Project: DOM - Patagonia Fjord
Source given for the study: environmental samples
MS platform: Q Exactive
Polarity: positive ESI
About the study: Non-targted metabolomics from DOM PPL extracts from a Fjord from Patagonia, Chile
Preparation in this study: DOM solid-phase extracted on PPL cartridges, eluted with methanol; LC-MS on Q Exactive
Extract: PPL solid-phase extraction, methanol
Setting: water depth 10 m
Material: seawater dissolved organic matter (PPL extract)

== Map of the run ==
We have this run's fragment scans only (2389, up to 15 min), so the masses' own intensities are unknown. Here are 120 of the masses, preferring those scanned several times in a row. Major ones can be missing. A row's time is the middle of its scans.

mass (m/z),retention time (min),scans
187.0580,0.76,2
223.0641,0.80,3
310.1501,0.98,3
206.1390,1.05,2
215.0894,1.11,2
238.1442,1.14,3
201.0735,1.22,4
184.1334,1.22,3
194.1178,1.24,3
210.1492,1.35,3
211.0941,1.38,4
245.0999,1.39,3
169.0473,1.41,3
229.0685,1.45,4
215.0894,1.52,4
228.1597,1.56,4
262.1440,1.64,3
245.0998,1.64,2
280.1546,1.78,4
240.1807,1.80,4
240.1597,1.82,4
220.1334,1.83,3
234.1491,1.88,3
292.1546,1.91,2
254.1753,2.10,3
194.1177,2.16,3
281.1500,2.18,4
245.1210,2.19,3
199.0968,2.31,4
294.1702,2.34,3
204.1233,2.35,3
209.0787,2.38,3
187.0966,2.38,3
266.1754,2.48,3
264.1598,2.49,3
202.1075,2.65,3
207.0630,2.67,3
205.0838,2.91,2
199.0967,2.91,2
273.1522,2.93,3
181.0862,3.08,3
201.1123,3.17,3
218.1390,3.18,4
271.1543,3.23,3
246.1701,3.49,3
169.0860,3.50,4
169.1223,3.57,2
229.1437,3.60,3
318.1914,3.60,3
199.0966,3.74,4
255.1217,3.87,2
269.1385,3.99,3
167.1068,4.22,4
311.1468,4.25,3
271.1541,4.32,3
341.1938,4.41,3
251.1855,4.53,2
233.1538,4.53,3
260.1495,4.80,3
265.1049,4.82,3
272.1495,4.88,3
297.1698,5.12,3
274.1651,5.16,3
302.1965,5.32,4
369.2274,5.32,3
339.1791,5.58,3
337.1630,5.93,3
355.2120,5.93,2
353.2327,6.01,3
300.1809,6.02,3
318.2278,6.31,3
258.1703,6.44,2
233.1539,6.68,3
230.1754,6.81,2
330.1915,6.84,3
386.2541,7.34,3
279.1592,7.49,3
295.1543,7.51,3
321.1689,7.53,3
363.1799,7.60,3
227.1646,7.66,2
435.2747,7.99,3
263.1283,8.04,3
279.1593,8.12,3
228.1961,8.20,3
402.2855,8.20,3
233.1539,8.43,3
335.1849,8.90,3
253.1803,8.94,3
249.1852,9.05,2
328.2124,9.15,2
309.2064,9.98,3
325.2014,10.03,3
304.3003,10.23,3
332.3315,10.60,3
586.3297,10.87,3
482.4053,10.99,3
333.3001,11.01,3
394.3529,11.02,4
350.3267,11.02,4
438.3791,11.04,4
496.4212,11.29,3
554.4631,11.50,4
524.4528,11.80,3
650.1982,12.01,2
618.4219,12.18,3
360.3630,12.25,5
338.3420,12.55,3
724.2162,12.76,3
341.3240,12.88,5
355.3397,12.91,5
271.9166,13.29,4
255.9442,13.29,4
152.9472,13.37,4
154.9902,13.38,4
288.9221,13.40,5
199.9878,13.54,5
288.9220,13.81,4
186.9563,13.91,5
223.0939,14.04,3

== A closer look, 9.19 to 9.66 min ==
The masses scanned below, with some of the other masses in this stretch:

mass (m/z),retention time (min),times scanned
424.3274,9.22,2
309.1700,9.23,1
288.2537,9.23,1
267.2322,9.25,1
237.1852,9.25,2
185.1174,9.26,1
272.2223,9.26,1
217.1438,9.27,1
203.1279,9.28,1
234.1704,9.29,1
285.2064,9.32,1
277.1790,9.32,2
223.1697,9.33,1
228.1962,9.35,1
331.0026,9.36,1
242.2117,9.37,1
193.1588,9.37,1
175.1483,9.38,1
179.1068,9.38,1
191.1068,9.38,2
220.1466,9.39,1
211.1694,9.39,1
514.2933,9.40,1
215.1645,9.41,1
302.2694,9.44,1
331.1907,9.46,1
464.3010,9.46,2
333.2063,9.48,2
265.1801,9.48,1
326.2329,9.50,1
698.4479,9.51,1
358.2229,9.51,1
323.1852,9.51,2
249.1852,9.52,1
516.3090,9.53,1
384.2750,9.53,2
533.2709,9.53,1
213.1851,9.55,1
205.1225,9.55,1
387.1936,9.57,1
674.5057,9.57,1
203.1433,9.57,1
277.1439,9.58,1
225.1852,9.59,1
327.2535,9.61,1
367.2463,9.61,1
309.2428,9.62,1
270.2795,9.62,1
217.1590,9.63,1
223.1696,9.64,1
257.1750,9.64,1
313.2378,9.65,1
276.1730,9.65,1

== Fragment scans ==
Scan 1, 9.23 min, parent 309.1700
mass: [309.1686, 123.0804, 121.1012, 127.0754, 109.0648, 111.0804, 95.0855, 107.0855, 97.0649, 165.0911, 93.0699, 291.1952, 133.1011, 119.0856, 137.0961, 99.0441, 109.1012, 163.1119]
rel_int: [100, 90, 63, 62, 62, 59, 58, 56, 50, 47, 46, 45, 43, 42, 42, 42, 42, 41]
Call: Composition C17H25O5+; not identified further. Estimated probability 0.97.
Assigned peaks:
  93.0699 C7H9+
  95.0855 C7H11+
  97.0649 C6H9O+
  99.0441 C5H7O2+
  107.0855 C8H11+
  109.0648 C7H9O+
  109.1012 C8H13+
  111.0804 C7H11O+
  119.0856 C9H11+
  127.0754 C7H11O2+
  137.0961 C9H13O+
  163.1119 C11H15O+
  165.0911 C10H13O2+
  309.1686 C17H25O5+ precursor

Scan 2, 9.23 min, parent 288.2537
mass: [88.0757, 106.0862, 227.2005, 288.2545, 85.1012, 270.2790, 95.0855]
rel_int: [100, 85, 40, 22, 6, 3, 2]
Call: Lauryl diethanolamide, C16H33NO3, [M+H]+, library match (level 2). SMILES C(=O)(CCCCCCCCCCC)N(CCO)CCO Branching and double-bond position are not determined by this spectrum. (Lipids and lipid-like molecules / Fatty Acyls).
Assigned peaks:
  85.1012 C6H13+
  88.0757 C4H10NO+
  95.0855 C7H11+
  106.0862 C4H12NO2+
  227.2005 C14H27O2+ (loss of C2H7NO)
  288.2545 C16H34NO3+ precursor

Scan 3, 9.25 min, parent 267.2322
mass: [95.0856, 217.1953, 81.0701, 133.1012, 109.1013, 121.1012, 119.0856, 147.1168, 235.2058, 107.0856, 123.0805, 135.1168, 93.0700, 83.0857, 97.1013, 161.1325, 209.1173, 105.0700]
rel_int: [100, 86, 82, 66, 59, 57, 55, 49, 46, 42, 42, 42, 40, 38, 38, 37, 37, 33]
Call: Composition C17H31O2+; not identified further. Estimated probability 1.00.
Assigned peaks:
  81.0701 C6H9+
  83.0857 C6H11+
  93.0700 C7H9+
  95.0856 C7H11+
  97.1013 C7H13+
  105.0700 C8H9+
  107.0856 C8H11+
  109.1013 C8H13+
  119.0856 C9H11+
  135.1168 C10H15+
  217.1953 C16H25+
  235.2058 C16H27O+ (loss of CH4O)

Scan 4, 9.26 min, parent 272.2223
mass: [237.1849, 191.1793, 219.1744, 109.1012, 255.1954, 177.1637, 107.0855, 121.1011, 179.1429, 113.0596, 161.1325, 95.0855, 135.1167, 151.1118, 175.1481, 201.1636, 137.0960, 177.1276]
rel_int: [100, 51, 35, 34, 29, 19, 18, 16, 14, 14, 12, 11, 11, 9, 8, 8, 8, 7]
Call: Likely formula C15H26O3 ([M+NH4]+, ion C15H30NO3+). Estimated probability 0.99.
Assigned peaks:
  95.0855 C7H11+
  107.0855 C8H11+
  109.1012 C8H13+
  113.0596 C6H9O2+
  135.1167 C10H15+
  137.0960 C9H13O+
  161.1325 C12H17+
  175.1481 C13H19+
  177.1276 C12H17O+
  177.1637 C13H21+
  179.1429 C12H19O+
  191.1793 C14H23+
  201.1636 C15H21+
  219.1744 C15H23O+ (loss of 2 H2O + NH3)
  237.1849 C15H25O2+ (loss of H2O + NH3)
  255.1954 C15H27O3+ (loss of NH3)

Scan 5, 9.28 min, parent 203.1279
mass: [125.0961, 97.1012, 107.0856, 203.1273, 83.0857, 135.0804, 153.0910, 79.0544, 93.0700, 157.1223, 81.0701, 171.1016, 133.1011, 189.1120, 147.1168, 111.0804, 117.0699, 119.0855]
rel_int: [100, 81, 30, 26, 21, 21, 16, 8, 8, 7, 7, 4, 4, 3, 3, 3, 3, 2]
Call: Composition C10H19O4+; not identified further. May be an in-source fragment. Estimated probability 1.00.
Assigned peaks:
  79.0544 C6H7+
  81.0701 C6H9+
  83.0857 C6H11+
  93.0700 C7H9+
  97.1012 C7H13+
  107.0856 C8H11+
  153.0910 C9H13O2+
  157.1223 C9H17O2+ (loss of CH2O2)
  203.1273 C10H19O4+ precursor

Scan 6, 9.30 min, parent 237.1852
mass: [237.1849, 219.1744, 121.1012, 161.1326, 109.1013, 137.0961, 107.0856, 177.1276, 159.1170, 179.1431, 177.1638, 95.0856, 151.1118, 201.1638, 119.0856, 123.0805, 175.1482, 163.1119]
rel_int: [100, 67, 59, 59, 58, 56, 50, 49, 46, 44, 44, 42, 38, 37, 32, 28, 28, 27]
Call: Appears at about the same time as scan 4, and together they fit one molecule, C15H26O3, as [M+NH4]+ there and [M+H-H2O]+ here. So this ion is probably C15H25O2+.
Assigned peaks:
  95.0856 C7H11+
  107.0856 C8H11+
  109.1013 C8H13+
  119.0856 C9H11+
  137.0961 C9H13O+
  151.1118 C10H15O+ (loss of C5H10O)
  159.1170 C12H15+
  161.1326 C12H17+ (loss of C3H8O2)
  163.1119 C11H15O+ (loss of C4H10O)
  175.1482 C13H19+ (loss of C2H6O2)
  177.1276 C12H17O+ (loss of C3H8O)
  177.1638 C13H21+ (loss of C2H4O2)
  179.1431 C12H19O+ (loss of C3H6O)
  201.1638 C15H21+ (loss of 2 H2O)
  219.1744 C15H23O+ (loss of H2O)
  237.1849 C15H25O2+ precursor

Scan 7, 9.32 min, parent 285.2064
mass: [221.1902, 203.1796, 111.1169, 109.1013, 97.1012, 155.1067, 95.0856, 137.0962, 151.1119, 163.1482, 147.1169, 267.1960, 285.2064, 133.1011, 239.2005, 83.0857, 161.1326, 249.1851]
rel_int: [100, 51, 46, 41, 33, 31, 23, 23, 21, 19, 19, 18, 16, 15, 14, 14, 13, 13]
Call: Composition C16H29O4+; not identified further. Estimated probability 0.99.
Assigned peaks:
  83.0857 C6H11+
  95.0856 C7H11+
  97.1012 C7H13+
  109.1013 C8H13+
  111.1169 C8H15+
  137.0962 C9H13O+
  147.1169 C11H15+
  151.1119 C10H15O+
  155.1067 C9H15O2+
  163.1482 C12H19+
  203.1796 C15H23+
  221.1902 C15H25O+ (loss of CH2O2 + H2O)
  239.2005 C15H27O2+ (loss of CH2O2)
  249.1851 C16H25O2+ (loss of 2 H2O)
  267.1960 C16H27O3+ (loss of H2O)
  285.2064 C16H29O4+ precursor

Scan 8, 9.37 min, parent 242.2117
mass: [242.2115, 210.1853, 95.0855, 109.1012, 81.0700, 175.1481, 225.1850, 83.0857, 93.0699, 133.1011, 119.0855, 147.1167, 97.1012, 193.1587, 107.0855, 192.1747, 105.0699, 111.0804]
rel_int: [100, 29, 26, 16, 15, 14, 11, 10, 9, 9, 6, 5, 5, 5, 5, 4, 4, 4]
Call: Composition C14H28NO2+; not identified further. Estimated probability 1.00.
Assigned peaks:
  81.0700 C6H9+
  83.0857 C6H11+
  93.0699 C7H9+
  95.0855 C7H11+
  97.1012 C7H13+
  105.0699 C8H9+
  107.0855 C8H11+
  109.1012 C8H13+
  111.0804 C7H11O+
  119.0855 C9H11+
  147.1167 C11H15+
  175.1481 C13H19+
  192.1747 C13H22N+
  193.1587 C13H21O+
  210.1853 C13H24NO+ (loss of CH4O)
  225.1850 C14H25O2+ (loss of NH3)
  242.2115 C14H28NO2+ precursor

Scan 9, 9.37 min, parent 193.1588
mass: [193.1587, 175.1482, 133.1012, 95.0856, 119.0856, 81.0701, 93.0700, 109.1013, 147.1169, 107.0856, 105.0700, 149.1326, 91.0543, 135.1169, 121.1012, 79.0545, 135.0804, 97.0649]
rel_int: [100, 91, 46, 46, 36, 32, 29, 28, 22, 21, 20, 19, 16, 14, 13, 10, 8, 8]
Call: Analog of b-Caryophyllene oxide (C=C1CCC2OC2(C)CCC2C1CC2(C)C); mass difference -28.0313, -C2H4. That gives C13H20O ([M+H]+). The formula is firmer than the structure.
Assigned peaks:
  79.0545 C6H7+
  81.0701 C6H9+
  91.0543 C7H7+
  93.0700 C7H9+
  95.0856 C7H11+ (loss of C6H10O)
  97.0649 C6H9O+ (loss of C7H12)
  105.0700 C8H9+ (loss of C5H12O)
  107.0856 C8H11+ (loss of C5H10O)
  109.1013 C8H13+ (loss of C5H8O)
  119.0856 C9H11+ (loss of C4H10O)
  135.1169 C10H15+ (loss of C3H6O)
  147.1169 C11H15+ (loss of C2H6O)
  149.1326 C11H17+ (loss of C2H4O)
  175.1482 C13H19+ (loss of H2O)
  193.1587 C13H21O+ precursor

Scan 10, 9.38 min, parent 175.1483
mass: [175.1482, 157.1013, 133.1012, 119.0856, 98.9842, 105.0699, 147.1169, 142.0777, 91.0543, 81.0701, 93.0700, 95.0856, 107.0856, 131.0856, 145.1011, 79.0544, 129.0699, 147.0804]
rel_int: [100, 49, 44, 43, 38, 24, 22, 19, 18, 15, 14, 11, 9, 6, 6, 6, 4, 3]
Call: Elutes with scan 9, and the two masses fit one molecule, C13H20O, as [M+H]+ there and [M+H-H2O]+ here. So this ion is probably C13H19+.
Assigned peaks:
  79.0544 C6H7+ (loss of C7H12)
  81.0701 C6H9+ (loss of C7H10)
  91.0543 C7H7+ (loss of C6H12)
  93.0700 C7H9+ (loss of C6H10)
  95.0856 C7H11+ (loss of C6H8)
  105.0699 C8H9+ (loss of C5H10)
  107.0856 C8H11+ (loss of C5H8)
  119.0856 C9H11+ (loss of C4H8)
  131.0856 C10H11+ (loss of C3H8)
  145.1011 C11H13+ (loss of C2H6)
  147.1169 C11H15+ (loss of C2H4)
  175.1482 C13H19+ precursor

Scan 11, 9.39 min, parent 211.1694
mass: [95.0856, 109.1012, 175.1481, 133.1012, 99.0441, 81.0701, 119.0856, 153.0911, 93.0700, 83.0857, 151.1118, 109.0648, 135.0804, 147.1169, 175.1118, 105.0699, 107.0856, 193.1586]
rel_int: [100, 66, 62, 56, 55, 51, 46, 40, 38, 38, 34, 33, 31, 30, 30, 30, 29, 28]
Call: Likely formula C13H22O2 ([M+H]+, ion C13H23O2+). Estimated probability 0.76.
Assigned peaks:
  81.0701 C6H9+
  83.0857 C6H11+
  93.0700 C7H9+
  95.0856 C7H11+
  99.0441 C5H7O2+
  105.0699 C8H9+
  107.0856 C8H11+
  109.0648 C7H9O+
  109.1012 C8H13+
  147.1169 C11H15+
  151.1118 C10H15O+ (loss of C3H8O)
  153.0911 C9H13O2+ (loss of C4H10)
  175.1481 C13H19+ (loss of 2 H2O)
  193.1586 C13H21O+ (loss of H2O)

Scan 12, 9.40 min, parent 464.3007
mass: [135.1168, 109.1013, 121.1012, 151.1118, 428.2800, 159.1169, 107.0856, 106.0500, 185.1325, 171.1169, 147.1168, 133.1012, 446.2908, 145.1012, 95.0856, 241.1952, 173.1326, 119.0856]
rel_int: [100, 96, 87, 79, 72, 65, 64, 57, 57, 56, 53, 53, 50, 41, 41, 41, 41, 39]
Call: Composition C26H42NO6+; not identified further. Estimated probability 1.00.
Assigned peaks:
  95.0856 C7H11+
  106.0500 C3H8NO3+
  107.0856 C8H11+
  109.1013 C8H13+
  119.0856 C9H11+
  135.1168 C10H15+
  145.1012 C11H13+
  147.1168 C11H15+
  151.1118 C10H15O+
  159.1169 C12H15+
  171.1169 C13H15+
  173.1326 C13H17+
  185.1325 C14H17+
  241.1952 C18H25+
  428.2800 C26H38NO4+ (loss of 2 H2O)
  446.2908 C26H40NO5+ (loss of H2O)

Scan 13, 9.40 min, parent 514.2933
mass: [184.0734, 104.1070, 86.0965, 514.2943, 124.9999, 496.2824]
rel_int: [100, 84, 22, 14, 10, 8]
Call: [M+H]+ of LPC 18:5, C26H44NO7P (rule-based lipid annotation). The chain is known only by its carbons and double bonds.
Assigned peaks:
  86.0965 C5H12N+
  104.1070 C5H14NO+
  124.9999 C2H6O4P+
  184.0734 C5H15NO4P+
  496.2824 C26H43NO6P+ (loss of H2O)
  514.2943 C26H45NO7P+ precursor

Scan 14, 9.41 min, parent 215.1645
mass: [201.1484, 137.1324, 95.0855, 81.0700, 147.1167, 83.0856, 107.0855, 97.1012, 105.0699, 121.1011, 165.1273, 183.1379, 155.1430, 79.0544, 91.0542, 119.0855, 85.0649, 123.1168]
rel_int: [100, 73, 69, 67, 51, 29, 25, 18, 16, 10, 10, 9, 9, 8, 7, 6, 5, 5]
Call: Likely formula C12H22O3 ([M+H]+, ion C12H23O3+). Estimated probability 1.00.
Assigned peaks:
  79.0544 C6H7+
  81.0700 C6H9+
  83.0856 C6H11+
  85.0649 C5H9O+
  91.0542 C7H7+
  95.0855 C7H11+
  97.1012 C7H13+
  105.0699 C8H9+
  107.0855 C8H11+
  119.0855 C9H11+
  123.1168 C9H15+ (loss of C3H8O3)
  137.1324 C10H17+ (loss of C2H6O3)
  147.1167 C11H15+
  155.1430 C10H19O+ (loss of C2H4O2)
  165.1273 C11H17O+
  183.1379 C11H19O2+ (loss of CH4O)
  201.1484 C11H21O3+ (loss of CH2)

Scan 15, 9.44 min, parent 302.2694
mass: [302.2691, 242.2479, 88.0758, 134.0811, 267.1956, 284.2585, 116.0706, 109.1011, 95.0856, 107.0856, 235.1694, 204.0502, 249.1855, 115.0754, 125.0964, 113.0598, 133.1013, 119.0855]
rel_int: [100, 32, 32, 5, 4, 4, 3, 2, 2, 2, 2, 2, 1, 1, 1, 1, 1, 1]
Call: Composition C17H36NO3+; not identified further. Estimated probability 0.96.
Assigned peaks:
  88.0758 C4H10NO+
  95.0856 C7H11+
  107.0856 C8H11+
  109.1011 C8H13+
  113.0598 C6H9O2+
  115.0754 C6H11O2+
  116.0706 C5H10NO2+
  134.0811 C5H12NO3+
  242.2479 C15H32NO+ (loss of C2H4O2)
  284.2585 C17H34NO2+ (loss of H2O)
  302.2691 C17H36NO3+ precursor

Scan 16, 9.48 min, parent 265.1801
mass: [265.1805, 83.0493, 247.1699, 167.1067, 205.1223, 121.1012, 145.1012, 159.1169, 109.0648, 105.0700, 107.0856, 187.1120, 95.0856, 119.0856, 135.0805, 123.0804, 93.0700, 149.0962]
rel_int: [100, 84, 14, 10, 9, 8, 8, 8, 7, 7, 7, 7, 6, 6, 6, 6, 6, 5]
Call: Composition C16H25O3+; not identified further. Estimated probability 0.99.
Assigned peaks:
  83.0493 C5H7O+
  93.0700 C7H9+
  95.0856 C7H11+
  105.0700 C8H9+
  107.0856 C8H11+
  109.0648 C7H9O+
  119.0856 C9H11+
  145.1012 C11H13+
  159.1169 C12H15+
  167.1067 C10H15O2+ (loss of C6H10O)
  187.1120 C13H15O+
  205.1223 C13H17O2+ (loss of C3H8O)
  247.1699 C16H23O2+ (loss of H2O)
  265.1805 C16H25O3+ precursor

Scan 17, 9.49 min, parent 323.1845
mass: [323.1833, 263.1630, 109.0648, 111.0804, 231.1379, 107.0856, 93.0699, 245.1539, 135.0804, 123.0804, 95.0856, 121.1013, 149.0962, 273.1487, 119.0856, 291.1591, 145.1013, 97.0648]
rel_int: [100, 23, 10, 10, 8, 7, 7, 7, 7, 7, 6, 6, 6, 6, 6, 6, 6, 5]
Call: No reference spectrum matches. No confident formula. Precursor loses CH4O to 291.1591, C2H4O2 to 263.1630. Small ions: 145.1013 C11H13+, 119.0856 C9H11+, 111.0804 C7H11O+, 109.0648 C7H9O+, 107.0856 C8H11+, 97.0648 C6H9O+, 95.0856 C7H11+, 93.0699 C7H9+.

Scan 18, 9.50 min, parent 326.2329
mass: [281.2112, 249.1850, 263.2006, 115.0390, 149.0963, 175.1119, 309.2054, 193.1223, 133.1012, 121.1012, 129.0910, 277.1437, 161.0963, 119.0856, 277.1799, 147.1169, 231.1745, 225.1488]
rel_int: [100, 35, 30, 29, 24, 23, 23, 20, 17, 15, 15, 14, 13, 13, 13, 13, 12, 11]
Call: Likely formula C18H28O4 ([M+NH4]+, ion C18H32NO4+). Estimated probability 0.80.
Assigned peaks:
  115.0390 C5H7O3+
  119.0856 C9H11+
  129.0910 C7H13O2+
  147.1169 C11H15+
  161.0963 C11H13O+
  175.1119 C12H15O+
  193.1223 C12H17O2+
  225.1488 C13H21O3+
  231.1745 C16H23O+
  249.1850 C16H25O2+ (loss of C2H7NO2)
  263.2006 C17H27O2+ (loss of CH5NO2)
  277.1799 C17H25O3+
  281.2112 C17H29O3+ (loss of CH3NO)
  309.2054 C18H29O4+ (loss of NH3)

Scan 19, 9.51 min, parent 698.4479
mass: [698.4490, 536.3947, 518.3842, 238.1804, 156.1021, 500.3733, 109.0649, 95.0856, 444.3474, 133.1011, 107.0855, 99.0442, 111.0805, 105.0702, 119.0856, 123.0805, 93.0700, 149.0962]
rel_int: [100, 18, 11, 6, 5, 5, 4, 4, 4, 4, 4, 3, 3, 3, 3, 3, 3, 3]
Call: Best ion formula, uncertain: C37H64NO11+. Estimated probability 0.88.
Assigned peaks:
  93.0700 C7H9+
  95.0856 C7H11+
  99.0442 C5H7O2+
  105.0702 C8H9+
  107.0855 C8H11+
  109.0649 C7H9O+
  111.0805 C7H11O+
  119.0856 C9H11+
  156.1021 C8H14NO2+
  238.1804 C14H24NO2+
  444.3474 C28H46NO3+
  500.3733 C31H50NO4+
  518.3842 C31H52NO5+
  536.3947 C31H54NO6+
  698.4490 C37H64NO11+ precursor

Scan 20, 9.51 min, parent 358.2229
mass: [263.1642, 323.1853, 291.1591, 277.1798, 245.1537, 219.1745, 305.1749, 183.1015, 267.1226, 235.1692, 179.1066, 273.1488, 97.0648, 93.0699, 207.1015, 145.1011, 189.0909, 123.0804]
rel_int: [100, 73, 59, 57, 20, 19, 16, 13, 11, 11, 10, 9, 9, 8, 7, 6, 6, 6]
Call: Likely formula C18H28O6 ([M+NH4]+, ion C18H32NO6+). Estimated probability 1.00.
Assigned peaks:
  93.0699 C7H9+
  97.0648 C6H9O+
  145.1011 C11H13+
  179.1066 C11H15O2+
  183.1015 C10H15O3+
  189.0909 C12H13O2+
  219.1745 C15H23O+
  235.1692 C15H23O2+
  245.1537 C16H21O2+
  263.1642 C16H23O3+
  273.1488 C17H21O3+
  277.1798 C17H25O3+
  291.1591 C17H23O4+
  305.1749 C18H25O4+ (loss of 2 H2O + NH3)
  323.1853 C18H27O5+ (loss of H2O + NH3)

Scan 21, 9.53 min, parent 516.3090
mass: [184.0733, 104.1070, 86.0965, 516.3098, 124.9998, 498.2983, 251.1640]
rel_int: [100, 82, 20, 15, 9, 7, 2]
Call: Level 3: LPC 18:4 | C26H46NO7P | [M+H]+.
Assigned peaks:
  86.0965 C5H12N+
  104.1070 C5H14NO+
  124.9998 C2H6O4P+
  184.0733 C5H15NO4P+
  498.2983 C26H45NO6P+ (loss of H2O)
  516.3098 C26H47NO7P+ precursor

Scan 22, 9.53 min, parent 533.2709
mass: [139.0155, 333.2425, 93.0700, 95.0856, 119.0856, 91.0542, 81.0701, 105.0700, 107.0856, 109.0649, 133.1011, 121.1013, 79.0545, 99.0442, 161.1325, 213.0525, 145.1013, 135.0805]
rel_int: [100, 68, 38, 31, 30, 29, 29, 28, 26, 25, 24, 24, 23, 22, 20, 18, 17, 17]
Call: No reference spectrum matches. No confident formula. Small ions: 161.1325 C12H17+, 145.1013 C11H13+, 119.0856 C9H11+, 109.0649 C7H9O+, 107.0856 C8H11+, 105.0700 C8H9+, 99.0442 C5H7O2+, 95.0856 C7H11+, 93.0700 C7H9+, 91.0542 C7H7+, 81.0701 C6H9+, 79.0545 C6H7+. Possible markers: 91.0542 (benzyl or tropylium).

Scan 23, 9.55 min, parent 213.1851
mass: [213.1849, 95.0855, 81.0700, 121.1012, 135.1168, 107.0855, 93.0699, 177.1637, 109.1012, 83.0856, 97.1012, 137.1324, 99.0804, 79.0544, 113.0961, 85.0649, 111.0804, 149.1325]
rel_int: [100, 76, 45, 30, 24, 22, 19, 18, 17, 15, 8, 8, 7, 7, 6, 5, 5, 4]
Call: Likely formula C13H24O2 ([M+H]+, ion C13H25O2+). Estimated probability 0.91.
Assigned peaks:
  79.0544 C6H7+
  81.0700 C6H9+
  83.0856 C6H11+
  85.0649 C5H9O+
  93.0699 C7H9+
  95.0855 C7H11+
  97.1012 C7H13+
  99.0804 C6H11O+
  107.0855 C8H11+
  109.1012 C8H13+
  111.0804 C7H11O+
  113.0961 C7H13O+
  135.1168 C10H15+
  137.1324 C10H17+ (loss of C3H8O2)
  149.1325 C11H17+
  177.1637 C13H21+ (loss of 2 H2O)
  213.1849 C13H25O2+ precursor

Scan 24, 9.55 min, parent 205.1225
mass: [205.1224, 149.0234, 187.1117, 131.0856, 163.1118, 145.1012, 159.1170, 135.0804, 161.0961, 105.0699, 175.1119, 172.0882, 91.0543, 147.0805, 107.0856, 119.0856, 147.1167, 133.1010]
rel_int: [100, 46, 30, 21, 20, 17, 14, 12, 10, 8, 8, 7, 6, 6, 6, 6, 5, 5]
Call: Composition C13H17O2+; not identified further. Estimated probability 0.99.
Assigned peaks:
  91.0543 C7H7+
  105.0699 C8H9+
  107.0856 C8H11+ (loss of C5H6O2)
  119.0856 C9H11+ (loss of C4H6O2)
  131.0856 C10H11+ (loss of C3H6O2)
  145.1012 C11H13+ (loss of C2H4O2)
  147.0805 C10H11O+ (loss of C3H6O)
  147.1167 C11H15+ (loss of C2H2O2)
  159.1170 C12H15+ (loss of CH2O2)
  161.0961 C11H13O+ (loss of C2H4O)
  163.1118 C11H15O+ (loss of C2H2O)
  172.0882 C12H12O+•
  175.1119 C12H15O+ (loss of CH2O)
  187.1117 C13H15O+ (loss of H2O)
  205.1224 C13H17O2+ precursor

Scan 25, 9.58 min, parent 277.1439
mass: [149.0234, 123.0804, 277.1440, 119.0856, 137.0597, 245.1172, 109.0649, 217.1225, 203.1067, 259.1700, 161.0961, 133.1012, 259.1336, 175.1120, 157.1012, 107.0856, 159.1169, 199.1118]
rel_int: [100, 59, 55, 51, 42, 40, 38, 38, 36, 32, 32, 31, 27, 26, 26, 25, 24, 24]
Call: Composition C16H21O4+; not identified further. Estimated probability 1.00.
Assigned peaks:
  107.0856 C8H11+
  109.0649 C7H9O+
  119.0856 C9H11+
  137.0597 C8H9O2+
  149.0234 C8H5O3+
  157.1012 C12H13+
  159.1169 C12H15+
  161.0961 C11H13O+
  175.1120 C12H15O+
  199.1118 C14H15O+ (loss of C2H6O3)
  203.1067 C13H15O2+ (loss of C3H6O2)
  217.1225 C14H17O2+ (loss of C2H4O2)
  245.1172 C15H17O3+ (loss of CH4O)
  259.1336 C16H19O3+ (loss of H2O)
  277.1440 C16H21O4+ precursor

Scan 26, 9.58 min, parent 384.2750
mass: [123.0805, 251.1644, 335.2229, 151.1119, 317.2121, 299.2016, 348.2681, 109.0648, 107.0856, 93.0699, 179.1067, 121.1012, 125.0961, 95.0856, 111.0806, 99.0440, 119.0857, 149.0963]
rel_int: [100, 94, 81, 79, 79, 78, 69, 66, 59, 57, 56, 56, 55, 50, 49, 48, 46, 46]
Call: Likely formula C21H34O5 ([M+NH4]+, ion C21H38NO5+). Estimated probability 0.97.
Assigned peaks:
  93.0699 C7H9+
  95.0856 C7H11+
  99.0440 C5H7O2+
  107.0856 C8H11+
  109.0648 C7H9O+
  111.0806 C7H11O+
  119.0857 C9H11+
  151.1119 C10H15O+
  179.1067 C11H15O2+
  251.1644 C15H23O3+
  299.2016 C20H27O2+
  317.2121 C20H29O3+

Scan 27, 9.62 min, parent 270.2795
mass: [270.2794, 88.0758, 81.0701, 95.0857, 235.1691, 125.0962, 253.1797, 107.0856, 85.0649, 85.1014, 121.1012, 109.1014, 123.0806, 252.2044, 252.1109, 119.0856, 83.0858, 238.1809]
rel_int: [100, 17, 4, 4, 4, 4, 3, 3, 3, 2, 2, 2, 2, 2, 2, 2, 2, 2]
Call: Best ion formula, uncertain: C17H36NO+. Estimated probability 0.84.
Assigned peaks:
  81.0701 C6H9+
  83.0858 C6H11+
  85.0649 C5H9O+
  85.1014 C6H13+
  88.0758 C4H10NO+
  95.0857 C7H11+
  107.0856 C8H11+
  109.1014 C8H13+
  270.2794 C17H36NO+ precursor

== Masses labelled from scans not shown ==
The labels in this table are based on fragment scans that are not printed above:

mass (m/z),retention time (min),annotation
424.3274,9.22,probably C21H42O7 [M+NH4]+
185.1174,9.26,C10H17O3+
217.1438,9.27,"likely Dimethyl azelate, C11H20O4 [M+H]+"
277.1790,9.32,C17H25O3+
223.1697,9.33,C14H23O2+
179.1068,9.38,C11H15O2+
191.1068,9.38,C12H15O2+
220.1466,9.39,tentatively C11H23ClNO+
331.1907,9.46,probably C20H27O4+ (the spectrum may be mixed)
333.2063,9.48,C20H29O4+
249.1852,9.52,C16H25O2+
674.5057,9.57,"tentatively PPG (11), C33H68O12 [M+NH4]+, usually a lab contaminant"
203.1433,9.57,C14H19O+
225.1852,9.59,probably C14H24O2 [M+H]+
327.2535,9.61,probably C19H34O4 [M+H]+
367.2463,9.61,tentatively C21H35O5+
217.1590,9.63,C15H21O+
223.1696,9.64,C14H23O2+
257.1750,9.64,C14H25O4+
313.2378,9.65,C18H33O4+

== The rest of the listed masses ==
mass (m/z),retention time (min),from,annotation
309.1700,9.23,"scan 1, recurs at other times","C17H25O5+ (perhaps background, or a peak's tail)"
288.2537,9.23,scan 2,"putatively Lauryl diethanolamide or an isomer, C16H33NO3 [M+H]+, usually a lab contaminant"
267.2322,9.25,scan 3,C17H31O2+
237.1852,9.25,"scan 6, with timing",probably [M+H-H2O]+ of the molecule that gives 272.2223 (C15H26O3)
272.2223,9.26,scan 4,probably C15H26O3 [M+NH4]+
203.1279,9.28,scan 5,C10H19O4+
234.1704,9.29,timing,probably [M+NH4]+ of the molecule that gives 217.1438 (likely Dimethyl azelate)
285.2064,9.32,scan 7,C16H29O4+
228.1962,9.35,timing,probably [M+NH4]+ of the molecule that gives 211.1694 (C13H22O2)
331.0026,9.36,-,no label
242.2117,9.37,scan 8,C14H28NO2+
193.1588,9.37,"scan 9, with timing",probably [M+H-H2O]+ of the molecule that gives 211.1694 (C13H22O2)
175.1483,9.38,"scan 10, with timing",probably [M+H-2H2O]+ of the molecule that gives 211.1694 (C13H22O2)
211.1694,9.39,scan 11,probably C13H22O2 [M+H]+
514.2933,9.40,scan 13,"LPC 18:5, C26H44NO7P [M+H]+"
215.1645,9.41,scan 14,probably C12H22O3 [M+H]+
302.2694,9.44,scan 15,C17H36NO3+
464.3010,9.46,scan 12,C26H42NO6+
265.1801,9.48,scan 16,C16H25O3+
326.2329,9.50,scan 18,probably C18H28O4 [M+NH4]+
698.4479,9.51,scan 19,tentatively C37H64NO11+
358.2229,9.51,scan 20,probably C18H28O6 [M+NH4]+
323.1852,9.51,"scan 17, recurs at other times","no label (perhaps background, or a peak's tail)"
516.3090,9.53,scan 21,"LPC 18:4, C26H46NO7P [M+H]+"
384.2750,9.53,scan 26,probably C21H34O5 [M+NH4]+
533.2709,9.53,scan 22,no label
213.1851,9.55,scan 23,probably C13H24O2 [M+H]+
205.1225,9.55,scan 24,C13H17O2+
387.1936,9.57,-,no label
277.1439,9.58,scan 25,C16H21O4+
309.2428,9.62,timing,probably [M+H-H2O]+ of the molecule that gives 327.2535 (C19H34O4)
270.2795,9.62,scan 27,tentatively C17H36NO+
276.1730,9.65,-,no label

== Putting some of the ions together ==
- At 9.26 min, 2 masses probably come from one molecule, C15H26O3: 272.2223 [M+NH4]+ and 237.1852 [M+H-H2O]+.
- At 9.27 min, 2 masses probably come from one molecule, likely Dimethyl azelate (C11H20O4): 217.1438 [M+H]+ and 234.1704 [M+NH4]+.
- At 9.39 min, 4 masses probably come from one molecule, C13H22O2: 211.1694 [M+H]+, 228.1962 [M+NH4]+, 193.1588 [M+H-H2O]+ and 175.1483 [M+H-2H2O]+.
- At 9.61 min, 2 masses probably come from one molecule, C19H34O4: 327.2535 [M+H]+ and 309.2428 [M+H-H2O]+.